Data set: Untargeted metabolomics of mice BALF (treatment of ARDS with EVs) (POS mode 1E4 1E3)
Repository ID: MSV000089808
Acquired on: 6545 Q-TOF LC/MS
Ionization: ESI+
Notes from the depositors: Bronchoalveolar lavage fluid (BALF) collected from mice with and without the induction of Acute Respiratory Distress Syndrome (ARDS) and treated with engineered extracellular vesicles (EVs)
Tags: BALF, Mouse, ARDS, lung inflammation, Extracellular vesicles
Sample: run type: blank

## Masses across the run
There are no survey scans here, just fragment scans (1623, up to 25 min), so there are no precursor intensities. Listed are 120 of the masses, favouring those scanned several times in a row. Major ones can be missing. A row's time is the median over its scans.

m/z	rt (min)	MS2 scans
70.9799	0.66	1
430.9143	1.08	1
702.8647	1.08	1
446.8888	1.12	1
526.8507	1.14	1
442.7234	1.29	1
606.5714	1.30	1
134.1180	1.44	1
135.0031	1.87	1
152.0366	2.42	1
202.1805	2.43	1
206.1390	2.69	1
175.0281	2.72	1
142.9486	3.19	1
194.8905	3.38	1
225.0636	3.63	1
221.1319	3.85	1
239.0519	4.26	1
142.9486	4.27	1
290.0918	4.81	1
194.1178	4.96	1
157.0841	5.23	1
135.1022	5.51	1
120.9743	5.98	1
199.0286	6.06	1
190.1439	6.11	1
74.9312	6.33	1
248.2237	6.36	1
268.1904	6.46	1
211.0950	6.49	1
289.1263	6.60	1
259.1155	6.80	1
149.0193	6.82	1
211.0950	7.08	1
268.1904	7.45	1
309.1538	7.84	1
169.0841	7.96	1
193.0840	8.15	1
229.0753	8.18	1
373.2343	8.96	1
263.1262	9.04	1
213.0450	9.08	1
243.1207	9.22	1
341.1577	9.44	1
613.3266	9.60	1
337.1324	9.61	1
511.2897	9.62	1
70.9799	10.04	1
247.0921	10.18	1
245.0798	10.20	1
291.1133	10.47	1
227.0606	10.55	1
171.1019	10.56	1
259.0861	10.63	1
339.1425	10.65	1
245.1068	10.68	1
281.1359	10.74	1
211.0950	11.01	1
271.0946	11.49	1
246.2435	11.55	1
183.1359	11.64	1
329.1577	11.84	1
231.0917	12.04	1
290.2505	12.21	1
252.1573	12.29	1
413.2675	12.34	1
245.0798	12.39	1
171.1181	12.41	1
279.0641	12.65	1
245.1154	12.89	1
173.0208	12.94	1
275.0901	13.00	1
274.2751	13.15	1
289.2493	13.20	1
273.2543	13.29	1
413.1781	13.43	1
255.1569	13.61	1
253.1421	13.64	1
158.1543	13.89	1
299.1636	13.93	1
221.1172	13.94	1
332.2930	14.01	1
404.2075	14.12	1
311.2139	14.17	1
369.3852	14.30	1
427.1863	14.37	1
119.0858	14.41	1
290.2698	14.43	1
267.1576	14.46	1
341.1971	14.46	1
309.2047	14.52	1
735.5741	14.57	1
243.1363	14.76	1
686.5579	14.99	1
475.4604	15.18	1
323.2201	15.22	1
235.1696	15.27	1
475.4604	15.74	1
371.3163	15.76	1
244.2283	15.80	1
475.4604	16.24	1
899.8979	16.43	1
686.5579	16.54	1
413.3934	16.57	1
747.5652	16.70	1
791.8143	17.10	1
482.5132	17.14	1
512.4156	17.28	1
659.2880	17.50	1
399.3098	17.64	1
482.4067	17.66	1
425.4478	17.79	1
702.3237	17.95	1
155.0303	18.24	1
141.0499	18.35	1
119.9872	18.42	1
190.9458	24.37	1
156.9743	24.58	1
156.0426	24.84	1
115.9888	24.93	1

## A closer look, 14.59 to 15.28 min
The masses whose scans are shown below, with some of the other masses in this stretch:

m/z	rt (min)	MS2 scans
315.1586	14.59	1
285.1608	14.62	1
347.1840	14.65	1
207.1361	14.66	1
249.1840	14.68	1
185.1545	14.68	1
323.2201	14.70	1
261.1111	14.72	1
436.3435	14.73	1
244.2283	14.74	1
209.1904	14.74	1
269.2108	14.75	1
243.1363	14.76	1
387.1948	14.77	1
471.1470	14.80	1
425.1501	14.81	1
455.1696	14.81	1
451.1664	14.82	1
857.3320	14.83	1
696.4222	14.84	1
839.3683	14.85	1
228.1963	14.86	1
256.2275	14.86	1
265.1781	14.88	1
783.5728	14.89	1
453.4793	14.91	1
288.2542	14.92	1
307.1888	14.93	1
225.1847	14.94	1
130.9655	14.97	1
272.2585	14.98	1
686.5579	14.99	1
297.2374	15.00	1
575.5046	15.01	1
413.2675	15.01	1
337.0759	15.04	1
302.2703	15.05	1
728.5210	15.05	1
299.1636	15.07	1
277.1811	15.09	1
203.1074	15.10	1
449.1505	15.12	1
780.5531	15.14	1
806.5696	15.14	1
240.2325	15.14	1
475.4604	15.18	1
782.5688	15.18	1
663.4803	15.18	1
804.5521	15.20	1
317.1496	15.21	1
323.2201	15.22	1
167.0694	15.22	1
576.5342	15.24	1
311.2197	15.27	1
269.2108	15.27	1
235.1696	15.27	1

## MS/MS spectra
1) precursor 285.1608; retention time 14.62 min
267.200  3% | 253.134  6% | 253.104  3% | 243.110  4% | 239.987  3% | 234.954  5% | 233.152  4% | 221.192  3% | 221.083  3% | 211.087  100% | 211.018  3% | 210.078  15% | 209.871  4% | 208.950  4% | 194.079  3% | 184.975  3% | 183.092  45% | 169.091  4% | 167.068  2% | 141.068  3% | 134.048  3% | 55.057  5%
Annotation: Assigned product ions: 253.134 C16H17N2O+, 211.087 C13H11N2O+, 183.092 C12H11N2+. Ion C17H21N2O2+, likely [M+H]+ of C17H20N2O2; structure open.

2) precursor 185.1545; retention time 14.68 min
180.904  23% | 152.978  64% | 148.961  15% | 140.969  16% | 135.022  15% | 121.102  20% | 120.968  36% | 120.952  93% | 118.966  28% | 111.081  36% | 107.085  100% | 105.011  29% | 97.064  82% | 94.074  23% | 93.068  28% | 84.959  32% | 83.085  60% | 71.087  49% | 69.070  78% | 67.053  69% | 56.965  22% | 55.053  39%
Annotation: Ion C11H21O2+, likely [M+H]+ of C11H20O2; structure open.
Ranked candidates for C11H20O2 [M+H]+:
CCCCCCC1(C)CCC(=O)O1 (0.24)
delta-Undecalactone, CCCCCCC1CCCC(=O)O1 (0.04)
other (0.72)

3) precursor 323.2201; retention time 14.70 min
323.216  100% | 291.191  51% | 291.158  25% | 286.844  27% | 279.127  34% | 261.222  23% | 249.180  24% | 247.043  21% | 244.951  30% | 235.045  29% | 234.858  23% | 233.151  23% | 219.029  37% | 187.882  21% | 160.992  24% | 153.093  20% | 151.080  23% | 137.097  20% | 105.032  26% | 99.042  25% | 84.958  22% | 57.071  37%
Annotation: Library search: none. No confident formula. Neutral losses: CH4O to 291.191.

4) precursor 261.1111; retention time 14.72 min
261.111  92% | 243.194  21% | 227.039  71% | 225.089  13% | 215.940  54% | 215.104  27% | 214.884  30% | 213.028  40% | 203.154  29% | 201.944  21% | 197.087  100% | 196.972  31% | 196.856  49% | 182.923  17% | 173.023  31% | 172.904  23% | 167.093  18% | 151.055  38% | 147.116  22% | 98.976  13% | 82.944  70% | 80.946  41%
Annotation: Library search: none. No confident formula. Neutral losses: 2 H2O to 225.089, CH2O2 to 215.104.

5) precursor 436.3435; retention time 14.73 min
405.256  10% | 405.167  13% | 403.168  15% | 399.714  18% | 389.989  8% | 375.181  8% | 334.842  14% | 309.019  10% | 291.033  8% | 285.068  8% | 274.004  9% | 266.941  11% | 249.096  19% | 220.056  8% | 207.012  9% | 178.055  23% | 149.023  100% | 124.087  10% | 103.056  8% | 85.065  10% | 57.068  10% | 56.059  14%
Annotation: Assigned product ions: 149.023 C8H5O3+, 103.056 C8H7+, 85.065 C5H9O+. Best ion formula, uncertain: C26H46NO4+. Some main peaks are unassigned, so the spectrum may be mixed.

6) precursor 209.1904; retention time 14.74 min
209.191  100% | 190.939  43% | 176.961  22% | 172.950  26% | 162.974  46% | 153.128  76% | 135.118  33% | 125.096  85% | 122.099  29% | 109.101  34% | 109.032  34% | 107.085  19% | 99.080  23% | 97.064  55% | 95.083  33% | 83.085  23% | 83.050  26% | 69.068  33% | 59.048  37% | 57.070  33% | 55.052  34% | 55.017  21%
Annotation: Assigned product ions: 153.128 C10H17O+, 125.096 C8H13O+. Ion formula C14H25O+; adduct and structure open.

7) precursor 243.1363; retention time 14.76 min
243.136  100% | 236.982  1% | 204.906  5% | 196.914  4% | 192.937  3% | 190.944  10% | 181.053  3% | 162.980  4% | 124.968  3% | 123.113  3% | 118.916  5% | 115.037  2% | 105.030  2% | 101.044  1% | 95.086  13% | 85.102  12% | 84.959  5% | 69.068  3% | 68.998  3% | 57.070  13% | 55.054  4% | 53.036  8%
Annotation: Ion formula C14H20NaO2+; adduct and structure open. This ion alone may not settle the call.

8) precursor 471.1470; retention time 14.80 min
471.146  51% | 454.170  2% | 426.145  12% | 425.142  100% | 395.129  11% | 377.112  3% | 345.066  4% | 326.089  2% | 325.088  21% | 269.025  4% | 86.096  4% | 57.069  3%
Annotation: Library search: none. Ranked ion formulas (unconfirmed): C16H27N2O14+, score 0.67. If right, neutral C16H26N2O14, [M+H]+. Assuming C16H27N2O14+: fragment formulas: 425.142 C15H25N2O12+, 395.129 C14H23N2O11+, 325.088 C10H17N2O10+, 86.096 C5H12N+. Neutral losses: CH2O2 to 425.142, C6H10O4 to 325.088.

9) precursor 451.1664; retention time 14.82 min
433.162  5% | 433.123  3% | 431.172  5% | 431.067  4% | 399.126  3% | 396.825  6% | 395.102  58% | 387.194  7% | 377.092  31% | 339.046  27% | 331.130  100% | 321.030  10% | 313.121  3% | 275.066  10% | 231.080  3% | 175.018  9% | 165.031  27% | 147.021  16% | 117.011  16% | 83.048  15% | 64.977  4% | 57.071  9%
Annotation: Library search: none. No confident formula. Neutral losses: C4H8 to 395.102.

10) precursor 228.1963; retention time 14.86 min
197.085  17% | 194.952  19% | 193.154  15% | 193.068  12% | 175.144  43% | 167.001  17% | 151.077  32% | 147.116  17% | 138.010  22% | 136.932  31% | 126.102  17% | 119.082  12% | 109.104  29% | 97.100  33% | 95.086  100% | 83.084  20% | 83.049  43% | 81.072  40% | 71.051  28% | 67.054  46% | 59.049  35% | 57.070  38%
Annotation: Assigned ions: 97.100 C7H13+, 95.086 C7H11+, 83.049 C5H7O+, 67.054 C5H7+, 59.049 C3H7O+, 57.070 C4H9+. Ion formula C13H26NO2+; adduct and structure open.

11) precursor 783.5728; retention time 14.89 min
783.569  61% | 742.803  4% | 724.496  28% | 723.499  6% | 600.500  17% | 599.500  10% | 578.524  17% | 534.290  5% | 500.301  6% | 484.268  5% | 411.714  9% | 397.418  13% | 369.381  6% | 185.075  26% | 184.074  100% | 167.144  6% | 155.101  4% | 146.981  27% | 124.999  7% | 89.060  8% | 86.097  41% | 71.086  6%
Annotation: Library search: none. No confident formula. Neutral losses: C3H9N to 724.496.

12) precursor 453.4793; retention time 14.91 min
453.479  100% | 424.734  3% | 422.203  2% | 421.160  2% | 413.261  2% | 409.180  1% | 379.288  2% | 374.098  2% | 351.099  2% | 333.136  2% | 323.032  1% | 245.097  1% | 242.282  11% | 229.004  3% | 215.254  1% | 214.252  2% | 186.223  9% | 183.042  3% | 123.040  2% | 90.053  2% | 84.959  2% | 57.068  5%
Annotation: Fragment formulas: 242.282 C16H36N+, 186.223 C12H28N+. Best ion formula, uncertain: C29H61N2O+.

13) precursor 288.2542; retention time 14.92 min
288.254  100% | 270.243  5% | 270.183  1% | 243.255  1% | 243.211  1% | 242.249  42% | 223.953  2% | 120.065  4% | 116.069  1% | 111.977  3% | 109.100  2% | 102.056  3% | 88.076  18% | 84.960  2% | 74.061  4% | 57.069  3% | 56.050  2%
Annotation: Peaks explained: 242.249 C15H32NO+, 88.076 C4H10NO+. Ion C16H34NO3+, likely [M+H]+ of C16H33NO3; structure open.

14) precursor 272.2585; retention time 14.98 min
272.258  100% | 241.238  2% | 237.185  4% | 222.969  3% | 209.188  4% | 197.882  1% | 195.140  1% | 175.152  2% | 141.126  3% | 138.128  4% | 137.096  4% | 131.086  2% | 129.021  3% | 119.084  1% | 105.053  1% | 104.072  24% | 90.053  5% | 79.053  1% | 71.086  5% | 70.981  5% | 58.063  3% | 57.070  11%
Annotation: Assigned product ions: 104.072 C4H10NO2+, 71.086 C5H11+, 57.070 C4H9+. Ion C16H34NO2+, likely [M+H]+ of C16H33NO2; structure open.
Ranked candidates:
2-(Dodecyldimethylammonio)acetate, CCCCCCCCCCCC[N+](C)(C)CC(=O)[O-] as [M+H]+ (0.46)
Dodecyl methacrylate, C=C(C)C(=O)OCCCCCCCCCCCC as [M+NH4]+ (0.06)
other (0.48)

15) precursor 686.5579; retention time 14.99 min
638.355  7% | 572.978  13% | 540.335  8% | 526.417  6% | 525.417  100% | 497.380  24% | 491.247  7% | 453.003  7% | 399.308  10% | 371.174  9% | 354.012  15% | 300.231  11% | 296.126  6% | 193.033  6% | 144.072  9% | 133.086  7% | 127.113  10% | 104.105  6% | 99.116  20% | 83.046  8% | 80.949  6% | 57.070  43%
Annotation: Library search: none. No confident formula.

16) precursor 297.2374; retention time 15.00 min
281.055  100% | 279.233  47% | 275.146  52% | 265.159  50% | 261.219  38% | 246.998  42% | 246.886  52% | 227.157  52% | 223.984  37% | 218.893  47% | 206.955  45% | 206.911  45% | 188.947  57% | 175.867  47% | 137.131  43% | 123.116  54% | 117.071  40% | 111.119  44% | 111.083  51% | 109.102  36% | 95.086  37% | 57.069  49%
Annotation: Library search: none. No confident formula.

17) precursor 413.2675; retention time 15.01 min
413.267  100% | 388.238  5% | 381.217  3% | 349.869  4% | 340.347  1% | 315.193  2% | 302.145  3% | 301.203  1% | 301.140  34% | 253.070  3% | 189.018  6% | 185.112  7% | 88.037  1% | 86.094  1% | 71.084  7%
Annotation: Tentatively Diisooctyl phthalate, CC(C)CCCCCOC(=O)c1ccccc1C(=O)OCCCCCC(C)C or a related isomer (C24H38O4, [M+Na]+). Likely class: Benzene and substituted derivatives.

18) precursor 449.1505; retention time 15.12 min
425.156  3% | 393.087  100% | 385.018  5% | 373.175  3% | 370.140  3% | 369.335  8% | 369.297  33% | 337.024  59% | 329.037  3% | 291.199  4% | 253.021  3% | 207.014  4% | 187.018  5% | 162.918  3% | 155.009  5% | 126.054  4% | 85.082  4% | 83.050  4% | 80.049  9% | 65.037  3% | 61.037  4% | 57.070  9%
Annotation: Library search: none. No confident formula. Neutral losses: C4H8 to 393.087.

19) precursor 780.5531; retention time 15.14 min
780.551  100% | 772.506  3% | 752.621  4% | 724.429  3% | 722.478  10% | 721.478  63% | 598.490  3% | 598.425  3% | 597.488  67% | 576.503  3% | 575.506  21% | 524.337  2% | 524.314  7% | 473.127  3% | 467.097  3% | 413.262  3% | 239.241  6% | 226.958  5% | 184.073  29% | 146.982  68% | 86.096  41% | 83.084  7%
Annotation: Peaks explained: 721.478 C39H71NaO8P+, 146.982 C2H5NaO4P+, 86.096 C5H12N+. Ion formula C42H80NNaO8P+; adduct and structure open. Likely class: Glycerophospholipids.

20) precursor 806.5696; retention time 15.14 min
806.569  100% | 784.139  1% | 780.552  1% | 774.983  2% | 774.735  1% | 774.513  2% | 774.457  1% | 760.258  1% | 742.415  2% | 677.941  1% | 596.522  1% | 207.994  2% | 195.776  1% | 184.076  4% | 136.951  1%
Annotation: Peaks explained: 780.552 C44H79NO8P+, 184.076 C12H10NO+. Ion C46H81NO8P+, likely [M+H]+ of C46H80NO8P; structure open.

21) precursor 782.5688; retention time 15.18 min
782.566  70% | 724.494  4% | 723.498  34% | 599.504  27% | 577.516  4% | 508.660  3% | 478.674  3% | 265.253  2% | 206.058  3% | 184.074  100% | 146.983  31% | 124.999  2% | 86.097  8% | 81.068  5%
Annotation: Fragments: 724.494 C38H72NNaO8P+, 723.498 C39H73NaO8P+, 86.097 C5H12N+. Ion formula C42H82NNaO8P+; adduct and structure open. Likely class: Glycerophospholipids.

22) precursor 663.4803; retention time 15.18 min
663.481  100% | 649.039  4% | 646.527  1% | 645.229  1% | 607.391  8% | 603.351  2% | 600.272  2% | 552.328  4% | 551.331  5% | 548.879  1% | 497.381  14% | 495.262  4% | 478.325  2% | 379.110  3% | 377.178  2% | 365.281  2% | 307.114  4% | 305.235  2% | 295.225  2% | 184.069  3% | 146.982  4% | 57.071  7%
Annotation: Best ion formula, uncertain: C37H68NaO8+. This ion alone may not settle the call.

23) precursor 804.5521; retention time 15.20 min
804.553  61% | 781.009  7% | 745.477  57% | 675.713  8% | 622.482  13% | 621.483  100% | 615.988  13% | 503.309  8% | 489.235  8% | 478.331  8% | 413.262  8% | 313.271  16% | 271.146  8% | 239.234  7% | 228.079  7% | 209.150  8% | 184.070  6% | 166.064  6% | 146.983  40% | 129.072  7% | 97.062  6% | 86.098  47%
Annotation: Ion C44H80NNaO8P+, likely [M+Na]+ of C44H80NO8P; structure open. Likely class: Glycerophospholipids.

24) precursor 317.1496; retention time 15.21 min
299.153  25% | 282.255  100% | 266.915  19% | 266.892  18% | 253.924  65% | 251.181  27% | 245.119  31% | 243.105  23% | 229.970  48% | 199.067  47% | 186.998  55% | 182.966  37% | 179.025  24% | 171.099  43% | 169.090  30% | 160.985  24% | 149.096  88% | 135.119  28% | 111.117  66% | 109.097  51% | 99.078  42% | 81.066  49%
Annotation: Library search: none. No confident formula.

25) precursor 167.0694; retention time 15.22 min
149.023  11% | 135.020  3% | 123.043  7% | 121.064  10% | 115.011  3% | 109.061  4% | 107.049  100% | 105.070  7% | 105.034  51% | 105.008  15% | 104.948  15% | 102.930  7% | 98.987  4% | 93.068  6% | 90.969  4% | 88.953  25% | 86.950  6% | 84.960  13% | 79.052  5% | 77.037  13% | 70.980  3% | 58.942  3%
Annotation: Fragments: 107.049 C7H7O+, 105.034 C7H5O+. Best ion formula, uncertain: C9H11O3+.

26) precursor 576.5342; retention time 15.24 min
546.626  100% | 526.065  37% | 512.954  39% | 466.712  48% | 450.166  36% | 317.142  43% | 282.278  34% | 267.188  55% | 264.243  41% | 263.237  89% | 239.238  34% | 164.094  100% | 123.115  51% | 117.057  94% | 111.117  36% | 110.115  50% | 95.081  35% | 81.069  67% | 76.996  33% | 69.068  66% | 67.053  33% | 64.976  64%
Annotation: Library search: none. No confident formula.

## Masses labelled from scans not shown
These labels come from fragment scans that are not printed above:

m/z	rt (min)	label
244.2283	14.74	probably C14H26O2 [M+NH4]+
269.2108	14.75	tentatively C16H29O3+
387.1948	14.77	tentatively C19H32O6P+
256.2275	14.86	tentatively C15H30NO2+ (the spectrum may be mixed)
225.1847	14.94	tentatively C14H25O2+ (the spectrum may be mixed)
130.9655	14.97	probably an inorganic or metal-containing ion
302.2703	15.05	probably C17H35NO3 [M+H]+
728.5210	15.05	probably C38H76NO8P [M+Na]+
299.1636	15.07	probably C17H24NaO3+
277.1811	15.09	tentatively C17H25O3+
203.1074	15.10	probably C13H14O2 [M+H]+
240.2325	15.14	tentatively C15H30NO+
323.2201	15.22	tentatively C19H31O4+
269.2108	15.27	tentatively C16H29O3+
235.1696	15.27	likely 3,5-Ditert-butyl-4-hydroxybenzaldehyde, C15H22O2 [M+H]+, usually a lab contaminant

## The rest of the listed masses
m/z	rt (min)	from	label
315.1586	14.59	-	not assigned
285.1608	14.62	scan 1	probably C17H20N2O2 [M+H]+
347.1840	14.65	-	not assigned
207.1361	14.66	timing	probably [M+Na]+ of the molecule that gives 185.1545 (C11H20O2)
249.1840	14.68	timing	probably [M+Na]+ of the molecule that gives 244.2283 (C14H26O2)
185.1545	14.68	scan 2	probably C11H20O2 [M+H]+
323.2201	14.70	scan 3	not assigned
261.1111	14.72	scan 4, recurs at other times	not assigned (perhaps background, or a peak's tail)
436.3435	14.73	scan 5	tentatively C26H46NO4+ (the spectrum may be mixed)
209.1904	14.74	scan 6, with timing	probably [M+H-H2O]+ of the molecule that gives 244.2283 (C14H26O2)
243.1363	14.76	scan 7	probably C14H20NaO2+
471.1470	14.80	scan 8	not assigned
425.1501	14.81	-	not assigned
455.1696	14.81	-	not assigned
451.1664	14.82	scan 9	not assigned
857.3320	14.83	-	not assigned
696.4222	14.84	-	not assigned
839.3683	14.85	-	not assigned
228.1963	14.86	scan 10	C13H26NO2+
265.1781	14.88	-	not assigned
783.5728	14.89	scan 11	not assigned
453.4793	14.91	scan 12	tentatively C29H61N2O+
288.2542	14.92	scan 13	probably C16H33NO3 [M+H]+
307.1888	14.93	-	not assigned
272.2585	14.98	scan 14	probably C16H33NO2 [M+H]+
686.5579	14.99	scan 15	not assigned
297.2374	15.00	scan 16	not assigned
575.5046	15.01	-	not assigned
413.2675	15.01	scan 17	tentatively Diisooctyl phthalate or an isomer, C24H38O4 [M+Na]+, usually a lab contaminant
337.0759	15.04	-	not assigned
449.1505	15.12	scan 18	not assigned
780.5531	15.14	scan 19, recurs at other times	C42H80NNaO8P+ (perhaps background, or a peak's tail)
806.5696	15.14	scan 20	probably C46H80NO8P [M+H]+
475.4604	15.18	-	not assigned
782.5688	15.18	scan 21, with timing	C42H82NNaO8P+, though it may just be [M+H]+ of the molecule that gives 804.5521 (C44H80NO8P)
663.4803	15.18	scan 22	tentatively C37H68NaO8+
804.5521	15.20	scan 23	probably C44H80NO8P [M+Na]+
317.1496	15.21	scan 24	not assigned
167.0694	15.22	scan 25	tentatively C9H11O3+
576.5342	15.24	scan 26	not assigned
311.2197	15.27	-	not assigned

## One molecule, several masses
- At 14.68 min, 2 masses probably come from one molecule, C11H20O2: 185.1545 [M+H]+ and 207.1361 [M+Na]+.
- At 14.74 min, 3 masses probably come from one molecule, C14H26O2: 244.2283 [M+NH4]+, 249.1840 [M+Na]+ and 209.1904 [M+H-H2O]+.